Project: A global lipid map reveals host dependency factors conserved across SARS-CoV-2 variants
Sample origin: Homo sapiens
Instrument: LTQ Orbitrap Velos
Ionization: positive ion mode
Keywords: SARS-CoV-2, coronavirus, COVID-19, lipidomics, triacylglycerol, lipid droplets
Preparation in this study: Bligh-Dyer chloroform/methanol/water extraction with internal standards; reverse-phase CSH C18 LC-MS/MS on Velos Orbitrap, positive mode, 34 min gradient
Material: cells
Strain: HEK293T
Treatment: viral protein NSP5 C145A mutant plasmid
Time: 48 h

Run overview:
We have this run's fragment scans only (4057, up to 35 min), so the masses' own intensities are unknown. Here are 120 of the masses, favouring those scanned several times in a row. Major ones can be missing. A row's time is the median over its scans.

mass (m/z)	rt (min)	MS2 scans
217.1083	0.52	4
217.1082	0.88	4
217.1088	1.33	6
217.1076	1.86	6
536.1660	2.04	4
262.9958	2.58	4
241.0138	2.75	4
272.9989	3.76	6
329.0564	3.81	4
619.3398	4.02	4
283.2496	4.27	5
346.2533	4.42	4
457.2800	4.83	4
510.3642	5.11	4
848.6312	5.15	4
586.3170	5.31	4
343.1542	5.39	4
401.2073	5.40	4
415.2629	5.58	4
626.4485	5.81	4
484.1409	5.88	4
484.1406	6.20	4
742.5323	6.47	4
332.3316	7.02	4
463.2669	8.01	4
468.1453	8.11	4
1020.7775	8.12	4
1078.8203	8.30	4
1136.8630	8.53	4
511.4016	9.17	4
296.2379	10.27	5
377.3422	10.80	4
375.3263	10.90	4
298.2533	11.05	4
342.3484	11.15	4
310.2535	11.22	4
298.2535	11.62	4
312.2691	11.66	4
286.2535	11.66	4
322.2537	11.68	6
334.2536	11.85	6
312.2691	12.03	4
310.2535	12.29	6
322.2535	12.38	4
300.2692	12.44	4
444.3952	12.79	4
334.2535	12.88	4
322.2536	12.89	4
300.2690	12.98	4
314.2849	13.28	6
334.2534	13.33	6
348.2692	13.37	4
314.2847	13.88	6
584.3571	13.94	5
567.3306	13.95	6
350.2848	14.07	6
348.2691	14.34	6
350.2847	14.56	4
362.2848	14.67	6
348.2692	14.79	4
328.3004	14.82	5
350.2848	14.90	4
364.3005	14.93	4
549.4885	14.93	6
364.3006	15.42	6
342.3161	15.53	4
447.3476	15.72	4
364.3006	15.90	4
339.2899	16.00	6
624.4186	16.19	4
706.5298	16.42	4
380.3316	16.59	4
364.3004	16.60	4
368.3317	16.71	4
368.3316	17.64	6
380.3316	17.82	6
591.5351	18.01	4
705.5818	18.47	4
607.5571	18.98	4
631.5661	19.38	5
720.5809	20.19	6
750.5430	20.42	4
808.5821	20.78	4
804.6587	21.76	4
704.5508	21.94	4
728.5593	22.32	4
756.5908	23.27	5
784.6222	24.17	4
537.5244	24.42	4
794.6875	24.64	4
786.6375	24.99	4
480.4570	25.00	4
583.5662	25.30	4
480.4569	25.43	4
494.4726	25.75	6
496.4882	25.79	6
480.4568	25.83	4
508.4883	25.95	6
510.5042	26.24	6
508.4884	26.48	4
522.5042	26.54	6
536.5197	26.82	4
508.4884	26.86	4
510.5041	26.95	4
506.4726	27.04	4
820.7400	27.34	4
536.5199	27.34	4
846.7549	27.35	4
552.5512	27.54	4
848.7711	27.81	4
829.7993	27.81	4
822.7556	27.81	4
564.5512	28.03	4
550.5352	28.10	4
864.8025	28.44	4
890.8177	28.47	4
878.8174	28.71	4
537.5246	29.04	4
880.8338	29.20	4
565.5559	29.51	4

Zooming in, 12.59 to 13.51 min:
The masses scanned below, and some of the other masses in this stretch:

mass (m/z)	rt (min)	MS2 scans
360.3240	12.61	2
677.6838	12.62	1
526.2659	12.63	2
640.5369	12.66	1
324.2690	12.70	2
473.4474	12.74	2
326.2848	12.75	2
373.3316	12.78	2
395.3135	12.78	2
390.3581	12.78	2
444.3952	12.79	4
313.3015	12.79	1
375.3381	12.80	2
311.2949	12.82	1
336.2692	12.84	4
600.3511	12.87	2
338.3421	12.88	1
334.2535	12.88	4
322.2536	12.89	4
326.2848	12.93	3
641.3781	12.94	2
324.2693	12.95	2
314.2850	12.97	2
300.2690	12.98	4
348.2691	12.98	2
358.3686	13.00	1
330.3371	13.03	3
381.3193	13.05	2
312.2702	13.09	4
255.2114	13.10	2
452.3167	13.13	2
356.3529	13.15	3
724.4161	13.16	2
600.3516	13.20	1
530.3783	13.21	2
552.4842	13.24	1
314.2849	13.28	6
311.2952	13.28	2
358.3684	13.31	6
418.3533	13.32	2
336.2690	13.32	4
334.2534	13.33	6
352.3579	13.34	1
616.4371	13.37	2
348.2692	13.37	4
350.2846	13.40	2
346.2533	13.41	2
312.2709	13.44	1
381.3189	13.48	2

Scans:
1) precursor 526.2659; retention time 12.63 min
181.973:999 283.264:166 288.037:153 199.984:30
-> Candidate ion formulas, none certain: C27H44NO5S2+, score 0.24.

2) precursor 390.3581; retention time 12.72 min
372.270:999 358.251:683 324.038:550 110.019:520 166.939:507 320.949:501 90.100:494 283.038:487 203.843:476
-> Ion formula C22H48NO4+; adduct and structure open. This ion alone may not settle the call.

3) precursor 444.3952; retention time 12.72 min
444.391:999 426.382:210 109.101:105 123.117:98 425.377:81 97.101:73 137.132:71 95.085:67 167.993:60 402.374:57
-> Low-mass fragments fit 137.132 C10H17+, 123.117 C9H15+, 109.101 C8H13+, 97.101 C7H13+, 95.085 C7H11+.

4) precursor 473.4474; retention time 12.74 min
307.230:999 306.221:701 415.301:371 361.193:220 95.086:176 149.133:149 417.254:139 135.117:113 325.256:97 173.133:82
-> Low-mass fragments fit 173.133 C13H17+, 149.133 C11H17+, 135.117 C10H15+, 95.086 C7H11+.

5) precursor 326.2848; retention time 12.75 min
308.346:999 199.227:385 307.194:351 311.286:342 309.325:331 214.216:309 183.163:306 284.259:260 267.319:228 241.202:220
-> Unassigned.

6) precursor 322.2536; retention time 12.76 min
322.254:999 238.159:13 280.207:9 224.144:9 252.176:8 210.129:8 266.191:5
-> Ion formula C23H32N+; adduct and structure open. Confidence 0.99.
Assigned peaks:
- 210.129 = C15H16N+
- 224.144 = C16H18N+ (C7H14 lost)
- 238.159 = C17H20N+ (C6H12 lost)
- 252.176 = C18H22N+ (C5H10 lost)
- 266.191 = C19H24N+ (C4H8 lost)
- 280.207 = C20H26N+ (C3H6 lost)
- 322.254 = C23H32N+ precursor

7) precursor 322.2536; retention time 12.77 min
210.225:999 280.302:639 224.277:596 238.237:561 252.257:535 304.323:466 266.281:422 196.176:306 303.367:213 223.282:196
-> Ion formula C23H32N+; adduct and structure open. A better scan would help confirm this. Some main peaks are unassigned, so the spectrum may be mixed.

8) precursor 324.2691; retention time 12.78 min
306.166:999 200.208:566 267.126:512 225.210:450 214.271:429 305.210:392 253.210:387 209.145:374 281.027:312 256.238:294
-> Tentative composition C23H34N+. A better scan would help confirm this. Some main peaks are unassigned, so the spectrum may be mixed.

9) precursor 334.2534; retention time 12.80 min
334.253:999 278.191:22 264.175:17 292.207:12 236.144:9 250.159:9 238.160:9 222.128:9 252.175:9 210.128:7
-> Ion formula C24H32N+; adduct and structure open. Confidence 0.99.
Assigned peaks:
- 210.128 = C15H16N+
- 222.128 = C16H16N+
- 236.144 = C17H18N+ (C7H14 lost)
- 238.160 = C17H20N+ (C7H12 lost)
- 250.159 = C18H20N+ (C6H12 lost)
- 252.175 = C18H22N+ (C6H10 lost)
- 264.175 = C19H22N+ (C5H10 lost)
- 278.191 = C20H24N+ (C4H8 lost)
- 292.207 = C21H26N+ (C3H6 lost)
- 334.253 = C24H32N+ precursor

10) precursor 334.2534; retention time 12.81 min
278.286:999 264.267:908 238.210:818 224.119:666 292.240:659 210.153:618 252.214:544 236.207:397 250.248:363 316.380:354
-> Ion formula C24H32N+; adduct and structure open. A better scan would help confirm this. Some main peaks are unassigned, so the spectrum may be mixed.

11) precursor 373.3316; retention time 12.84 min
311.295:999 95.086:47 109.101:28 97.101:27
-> [M+H]+ of C22H44O4; a weak lead is 2-(2-hydroxyethoxy)ethyl octadecanoate, CCCCCCCCCCCCCCCCCC(=O)OCCOCCO or something close to it. Confidence 0.60. Likely class: Fatty Acyls.
Assigned peaks:
- 95.086 = C7H11+
- 311.295 = C20H39O2+ (C2H6O2 lost)

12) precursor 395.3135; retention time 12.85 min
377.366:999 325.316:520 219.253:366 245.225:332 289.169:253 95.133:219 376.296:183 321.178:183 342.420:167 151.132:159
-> Comes out with scan 11, and the two masses fit one molecule, C22H44O4, as [M+H]+ there and [M+Na]+ here. The ion is then C22H44NaO4+.

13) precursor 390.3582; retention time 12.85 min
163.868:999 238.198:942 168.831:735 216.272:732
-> Tentative composition C22H48NO4+. This ion alone may not settle the call.

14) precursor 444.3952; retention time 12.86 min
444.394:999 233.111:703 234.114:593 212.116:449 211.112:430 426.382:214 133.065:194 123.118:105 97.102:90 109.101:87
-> Low-mass fragments fit 123.118 C9H15+, 109.101 C8H13+, 97.102 C7H13+.

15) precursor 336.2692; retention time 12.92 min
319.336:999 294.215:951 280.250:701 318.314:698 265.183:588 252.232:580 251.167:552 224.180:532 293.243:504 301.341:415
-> Unassigned.

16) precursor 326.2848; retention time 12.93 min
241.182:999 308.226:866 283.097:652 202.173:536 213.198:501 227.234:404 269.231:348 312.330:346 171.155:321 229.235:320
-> No confident match or formula.

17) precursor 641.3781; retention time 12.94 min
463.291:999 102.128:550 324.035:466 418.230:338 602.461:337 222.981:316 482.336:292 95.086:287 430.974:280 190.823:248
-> Low-mass fragments fit 102.128 C6H16N+, 95.086 C7H11+.

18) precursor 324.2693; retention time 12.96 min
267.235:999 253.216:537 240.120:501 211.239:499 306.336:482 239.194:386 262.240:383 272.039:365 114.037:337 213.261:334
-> Tentative composition C23H34N+. A better scan would help confirm this. Some main peaks are unassigned, so the spectrum may be mixed.

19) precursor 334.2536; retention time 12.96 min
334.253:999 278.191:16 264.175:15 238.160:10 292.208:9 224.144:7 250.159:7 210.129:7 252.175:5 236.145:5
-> Ion C24H32N+, likely [M+H]+ of C24H31N; structure open. Confidence 0.71.
Assigned peaks:
- 210.129 = C15H16N+
- 224.144 = C16H18N+
- 238.160 = C17H20N+ (C7H12 lost)
- 250.159 = C18H20N+ (C6H12 lost)
- 252.175 = C18H22N+ (C6H10 lost)
- 264.175 = C19H22N+ (C5H10 lost)
- 278.191 = C20H24N+ (C4H8 lost)
- 334.253 = C24H32N+ precursor

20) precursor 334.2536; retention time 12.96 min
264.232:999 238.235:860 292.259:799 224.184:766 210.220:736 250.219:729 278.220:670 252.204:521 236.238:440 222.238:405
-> Ion formula C24H32N+; adduct and structure open. A better scan would help confirm this. Some main peaks are unassigned, so the spectrum may be mixed.

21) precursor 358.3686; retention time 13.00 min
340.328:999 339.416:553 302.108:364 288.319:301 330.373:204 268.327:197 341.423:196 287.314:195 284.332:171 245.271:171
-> Tentative composition C22H48NO2+. Some main peaks are unassigned, so the spectrum may be mixed.

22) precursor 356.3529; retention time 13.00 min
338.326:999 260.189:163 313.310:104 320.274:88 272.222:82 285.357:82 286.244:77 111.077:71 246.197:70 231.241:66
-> Tentative composition C22H46NO2+. Some main peaks are unassigned, so the spectrum may be mixed.

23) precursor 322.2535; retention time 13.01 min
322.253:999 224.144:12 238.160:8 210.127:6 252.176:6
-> Ion C23H32N+, likely [M+H]+ of C23H31N; structure open. Confidence 0.71.
Assigned peaks:
- 210.127 = C15H16N+
- 224.144 = C16H18N+ (C7H14 lost)
- 238.160 = C17H20N+ (C6H12 lost)
- 252.176 = C18H22N+ (C5H10 lost)
- 322.253 = C23H32N+ precursor

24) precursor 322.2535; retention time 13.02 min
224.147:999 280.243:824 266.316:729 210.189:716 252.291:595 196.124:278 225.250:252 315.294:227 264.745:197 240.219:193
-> Ion formula C23H32N+; adduct and structure open. A better scan would help confirm this. Some main peaks are unassigned, so the spectrum may be mixed.

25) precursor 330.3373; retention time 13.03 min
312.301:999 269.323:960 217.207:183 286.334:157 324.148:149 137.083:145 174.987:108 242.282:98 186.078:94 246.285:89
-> Tentative composition C20H44NO2+.

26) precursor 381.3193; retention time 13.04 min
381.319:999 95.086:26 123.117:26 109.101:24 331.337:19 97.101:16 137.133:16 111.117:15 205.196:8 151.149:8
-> Low-mass fragments fit 151.149 C11H19+, 137.133 C10H17+, 123.117 C9H15+, 111.117 C8H15+, 109.101 C8H13+, 97.101 C7H13+, 95.086 C7H11+. Candidate ion formulas, none certain: C24H45OS+, score 0.48.

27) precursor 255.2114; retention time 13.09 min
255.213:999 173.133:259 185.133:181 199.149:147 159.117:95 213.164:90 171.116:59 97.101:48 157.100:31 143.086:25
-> Losses from the precursor: C3H6 to 213.164, C4H8 to 199.149. Candidate ion formulas, none certain: C19H27+, score 0.83. Assuming C19H27+: fragments: 213.164 C16H21+, 199.149 C15H19+, 185.133 C14H17+, 173.133 C13H17+, 171.116 C13H15+, 159.117 C12H15+, 157.100 C12H13+, 143.086 C11H11+, 97.101 C7H13+.

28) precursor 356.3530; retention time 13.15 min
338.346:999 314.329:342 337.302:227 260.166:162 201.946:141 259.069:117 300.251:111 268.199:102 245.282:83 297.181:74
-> Tentative composition C22H46NO2+. Some main peaks are unassigned, so the spectrum may be mixed.

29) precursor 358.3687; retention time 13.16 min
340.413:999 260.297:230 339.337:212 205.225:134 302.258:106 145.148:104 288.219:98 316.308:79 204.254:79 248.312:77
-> Tentative composition C22H48NO2+. Some main peaks are unassigned, so the spectrum may be mixed.

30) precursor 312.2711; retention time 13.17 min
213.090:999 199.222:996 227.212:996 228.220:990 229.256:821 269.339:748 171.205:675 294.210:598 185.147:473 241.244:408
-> No annotation.

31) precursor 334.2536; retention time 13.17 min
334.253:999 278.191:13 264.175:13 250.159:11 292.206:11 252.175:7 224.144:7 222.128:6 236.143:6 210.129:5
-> Ion formula C24H32N+; adduct and structure open. Confidence 0.99.
Assigned peaks:
- 222.128 = C16H16N+
- 224.144 = C16H18N+
- 236.143 = C17H18N+ (C7H14 lost)
- 250.159 = C18H20N+ (C6H12 lost)
- 252.175 = C18H22N+ (C6H10 lost)
- 264.175 = C19H22N+ (C5H10 lost)
- 278.191 = C20H24N+ (C4H8 lost)
- 292.206 = C21H26N+ (C3H6 lost)
- 334.253 = C24H32N+ precursor

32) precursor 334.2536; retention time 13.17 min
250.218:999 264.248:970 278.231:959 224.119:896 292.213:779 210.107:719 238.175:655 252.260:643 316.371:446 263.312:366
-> Ion formula C24H32N+; adduct and structure open. A better scan would help confirm this. Some main peaks are unassigned, so the spectrum may be mixed.

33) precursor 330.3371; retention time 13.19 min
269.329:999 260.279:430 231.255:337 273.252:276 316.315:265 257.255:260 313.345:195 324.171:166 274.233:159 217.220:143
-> Tentative composition C20H44NO2+. Some main peaks are unassigned, so the spectrum may be mixed.

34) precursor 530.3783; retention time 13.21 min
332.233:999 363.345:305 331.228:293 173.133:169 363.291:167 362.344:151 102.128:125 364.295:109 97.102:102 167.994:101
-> Low-mass fragments fit 173.133 C13H17+, 102.128 C6H16N+, 97.102 C7H13+.

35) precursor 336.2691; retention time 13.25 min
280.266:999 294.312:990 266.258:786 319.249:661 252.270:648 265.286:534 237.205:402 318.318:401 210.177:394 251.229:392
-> Tentative composition C24H34N+. A better scan would help confirm this. Some main peaks are unassigned, so the spectrum may be mixed.

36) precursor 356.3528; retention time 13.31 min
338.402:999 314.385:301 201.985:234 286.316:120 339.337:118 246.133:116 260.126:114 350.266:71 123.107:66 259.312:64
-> Tentative composition C22H46NO2+. Some main peaks are unassigned, so the spectrum may be mixed.

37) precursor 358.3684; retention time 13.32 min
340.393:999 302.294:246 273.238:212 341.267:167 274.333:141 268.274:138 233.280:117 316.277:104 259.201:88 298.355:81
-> Tentative composition C22H48NO2+. Some main peaks are unassigned, so the spectrum may be mixed.

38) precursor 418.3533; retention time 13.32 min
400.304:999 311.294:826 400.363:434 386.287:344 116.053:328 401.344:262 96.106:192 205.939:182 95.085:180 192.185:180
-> Low-mass fragments fit 95.085 C7H11+.

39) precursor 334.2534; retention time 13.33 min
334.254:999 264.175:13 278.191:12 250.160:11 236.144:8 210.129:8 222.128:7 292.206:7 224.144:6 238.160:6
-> Ion formula C24H32N+; adduct and structure open. Confidence 0.99.
Assigned peaks:
- 210.129 = C15H16N+
- 222.128 = C16H16N+
- 224.144 = C16H18N+
- 236.144 = C17H18N+ (C7H14 lost)
- 238.160 = C17H20N+ (C7H12 lost)
- 250.160 = C18H20N+ (C6H12 lost)
- 264.175 = C19H22N+ (C5H10 lost)
- 278.191 = C20H24N+ (C4H8 lost)
- 292.206 = C21H26N+ (C3H6 lost)
- 334.254 = C24H32N+ precursor

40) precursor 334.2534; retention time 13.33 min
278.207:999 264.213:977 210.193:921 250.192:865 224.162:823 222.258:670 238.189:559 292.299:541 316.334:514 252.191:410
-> Ion formula C24H32N+; adduct and structure open. A better scan would help confirm this. Some main peaks are unassigned, so the spectrum may be mixed.

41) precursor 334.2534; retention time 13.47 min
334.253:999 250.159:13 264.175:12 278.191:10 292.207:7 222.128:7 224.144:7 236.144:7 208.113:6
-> Ion formula C24H32N+; adduct and structure open. Confidence 0.99.
Assigned peaks:
- 208.113 = C15H14N+
- 222.128 = C16H16N+
- 224.144 = C16H18N+
- 236.144 = C17H18N+ (C7H14 lost)
- 250.159 = C18H20N+ (C6H12 lost)
- 264.175 = C19H22N+ (C5H10 lost)
- 278.191 = C20H24N+ (C4H8 lost)
- 292.207 = C21H26N+ (C3H6 lost)
- 334.253 = C24H32N+ precursor

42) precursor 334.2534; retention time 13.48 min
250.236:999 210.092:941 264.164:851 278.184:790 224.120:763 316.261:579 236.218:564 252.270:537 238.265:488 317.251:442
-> Ion formula C24H32N+; adduct and structure open. A better scan would help confirm this. Some main peaks are unassigned, so the spectrum may be mixed.

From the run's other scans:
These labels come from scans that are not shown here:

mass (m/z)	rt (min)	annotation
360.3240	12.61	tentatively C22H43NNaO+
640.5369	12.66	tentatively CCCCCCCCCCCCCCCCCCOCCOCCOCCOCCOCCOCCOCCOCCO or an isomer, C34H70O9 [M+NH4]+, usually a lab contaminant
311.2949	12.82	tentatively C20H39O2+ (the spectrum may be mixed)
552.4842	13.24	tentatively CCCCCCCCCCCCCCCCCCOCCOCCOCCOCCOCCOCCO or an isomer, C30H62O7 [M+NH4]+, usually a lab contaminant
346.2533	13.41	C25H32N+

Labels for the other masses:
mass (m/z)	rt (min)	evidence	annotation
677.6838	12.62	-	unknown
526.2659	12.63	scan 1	unknown
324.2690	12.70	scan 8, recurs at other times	tentatively C23H34N+ (the spectrum may be mixed) (perhaps background, or a peak's tail)
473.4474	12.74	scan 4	unknown
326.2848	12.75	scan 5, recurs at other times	unknown (perhaps background, or a peak's tail)
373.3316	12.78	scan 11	tentatively 2-(2-hydroxyethoxy)ethyl octadecanoate or an isomer, C22H44O4 [M+H]+, usually a lab contaminant
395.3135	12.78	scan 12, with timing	probably [M+Na]+ of the molecule that gives 373.3316 (tentatively 2-(2-hydroxyethoxy)ethyl octadecanoate or an isomer), usually a lab contaminant
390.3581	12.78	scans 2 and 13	probably C22H48NO4+
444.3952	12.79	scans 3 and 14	unknown
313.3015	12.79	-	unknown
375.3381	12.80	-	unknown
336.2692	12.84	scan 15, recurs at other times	unknown (perhaps background, or a peak's tail)
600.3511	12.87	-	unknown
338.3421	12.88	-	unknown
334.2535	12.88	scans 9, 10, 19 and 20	probably C24H31N [M+H]+
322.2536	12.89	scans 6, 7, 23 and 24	probably C23H31N [M+H]+
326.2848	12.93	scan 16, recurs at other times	unknown (perhaps background, or a peak's tail)
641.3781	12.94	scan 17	unknown
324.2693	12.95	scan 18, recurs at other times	tentatively C23H34N+ (the spectrum may be mixed) (perhaps background, or a peak's tail)
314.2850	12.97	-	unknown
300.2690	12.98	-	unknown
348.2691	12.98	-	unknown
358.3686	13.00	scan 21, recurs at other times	tentatively C22H48NO2+ (the spectrum may be mixed) (perhaps background, or a peak's tail)
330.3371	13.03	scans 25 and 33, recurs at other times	tentatively C20H44NO2+ (perhaps background, or a peak's tail)
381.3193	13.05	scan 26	unknown
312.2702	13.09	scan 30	unknown
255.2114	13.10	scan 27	unknown
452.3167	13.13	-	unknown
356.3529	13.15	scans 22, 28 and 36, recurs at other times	tentatively C22H46NO2+ (the spectrum may be mixed) (perhaps background, or a peak's tail)
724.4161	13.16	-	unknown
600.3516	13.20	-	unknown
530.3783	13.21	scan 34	unknown
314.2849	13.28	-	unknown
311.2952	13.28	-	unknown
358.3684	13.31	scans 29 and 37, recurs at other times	tentatively C22H48NO2+ (the spectrum may be mixed) (perhaps background, or a peak's tail)
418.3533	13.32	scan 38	unknown
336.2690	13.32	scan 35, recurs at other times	tentatively C24H34N+ (the spectrum may be mixed) (perhaps background, or a peak's tail)
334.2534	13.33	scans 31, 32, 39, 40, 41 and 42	C24H32N+
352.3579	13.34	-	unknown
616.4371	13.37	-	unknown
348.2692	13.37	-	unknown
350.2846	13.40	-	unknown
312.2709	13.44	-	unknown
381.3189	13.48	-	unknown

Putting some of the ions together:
- At 12.78 min, 2 masses probably come from one molecule, tentatively 2-(2-hydroxyethoxy)ethyl octadecanoate or an isomer (C22H44O4), usually a lab contaminant: 373.3316 [M+H]+ and 395.3135 [M+Na]+.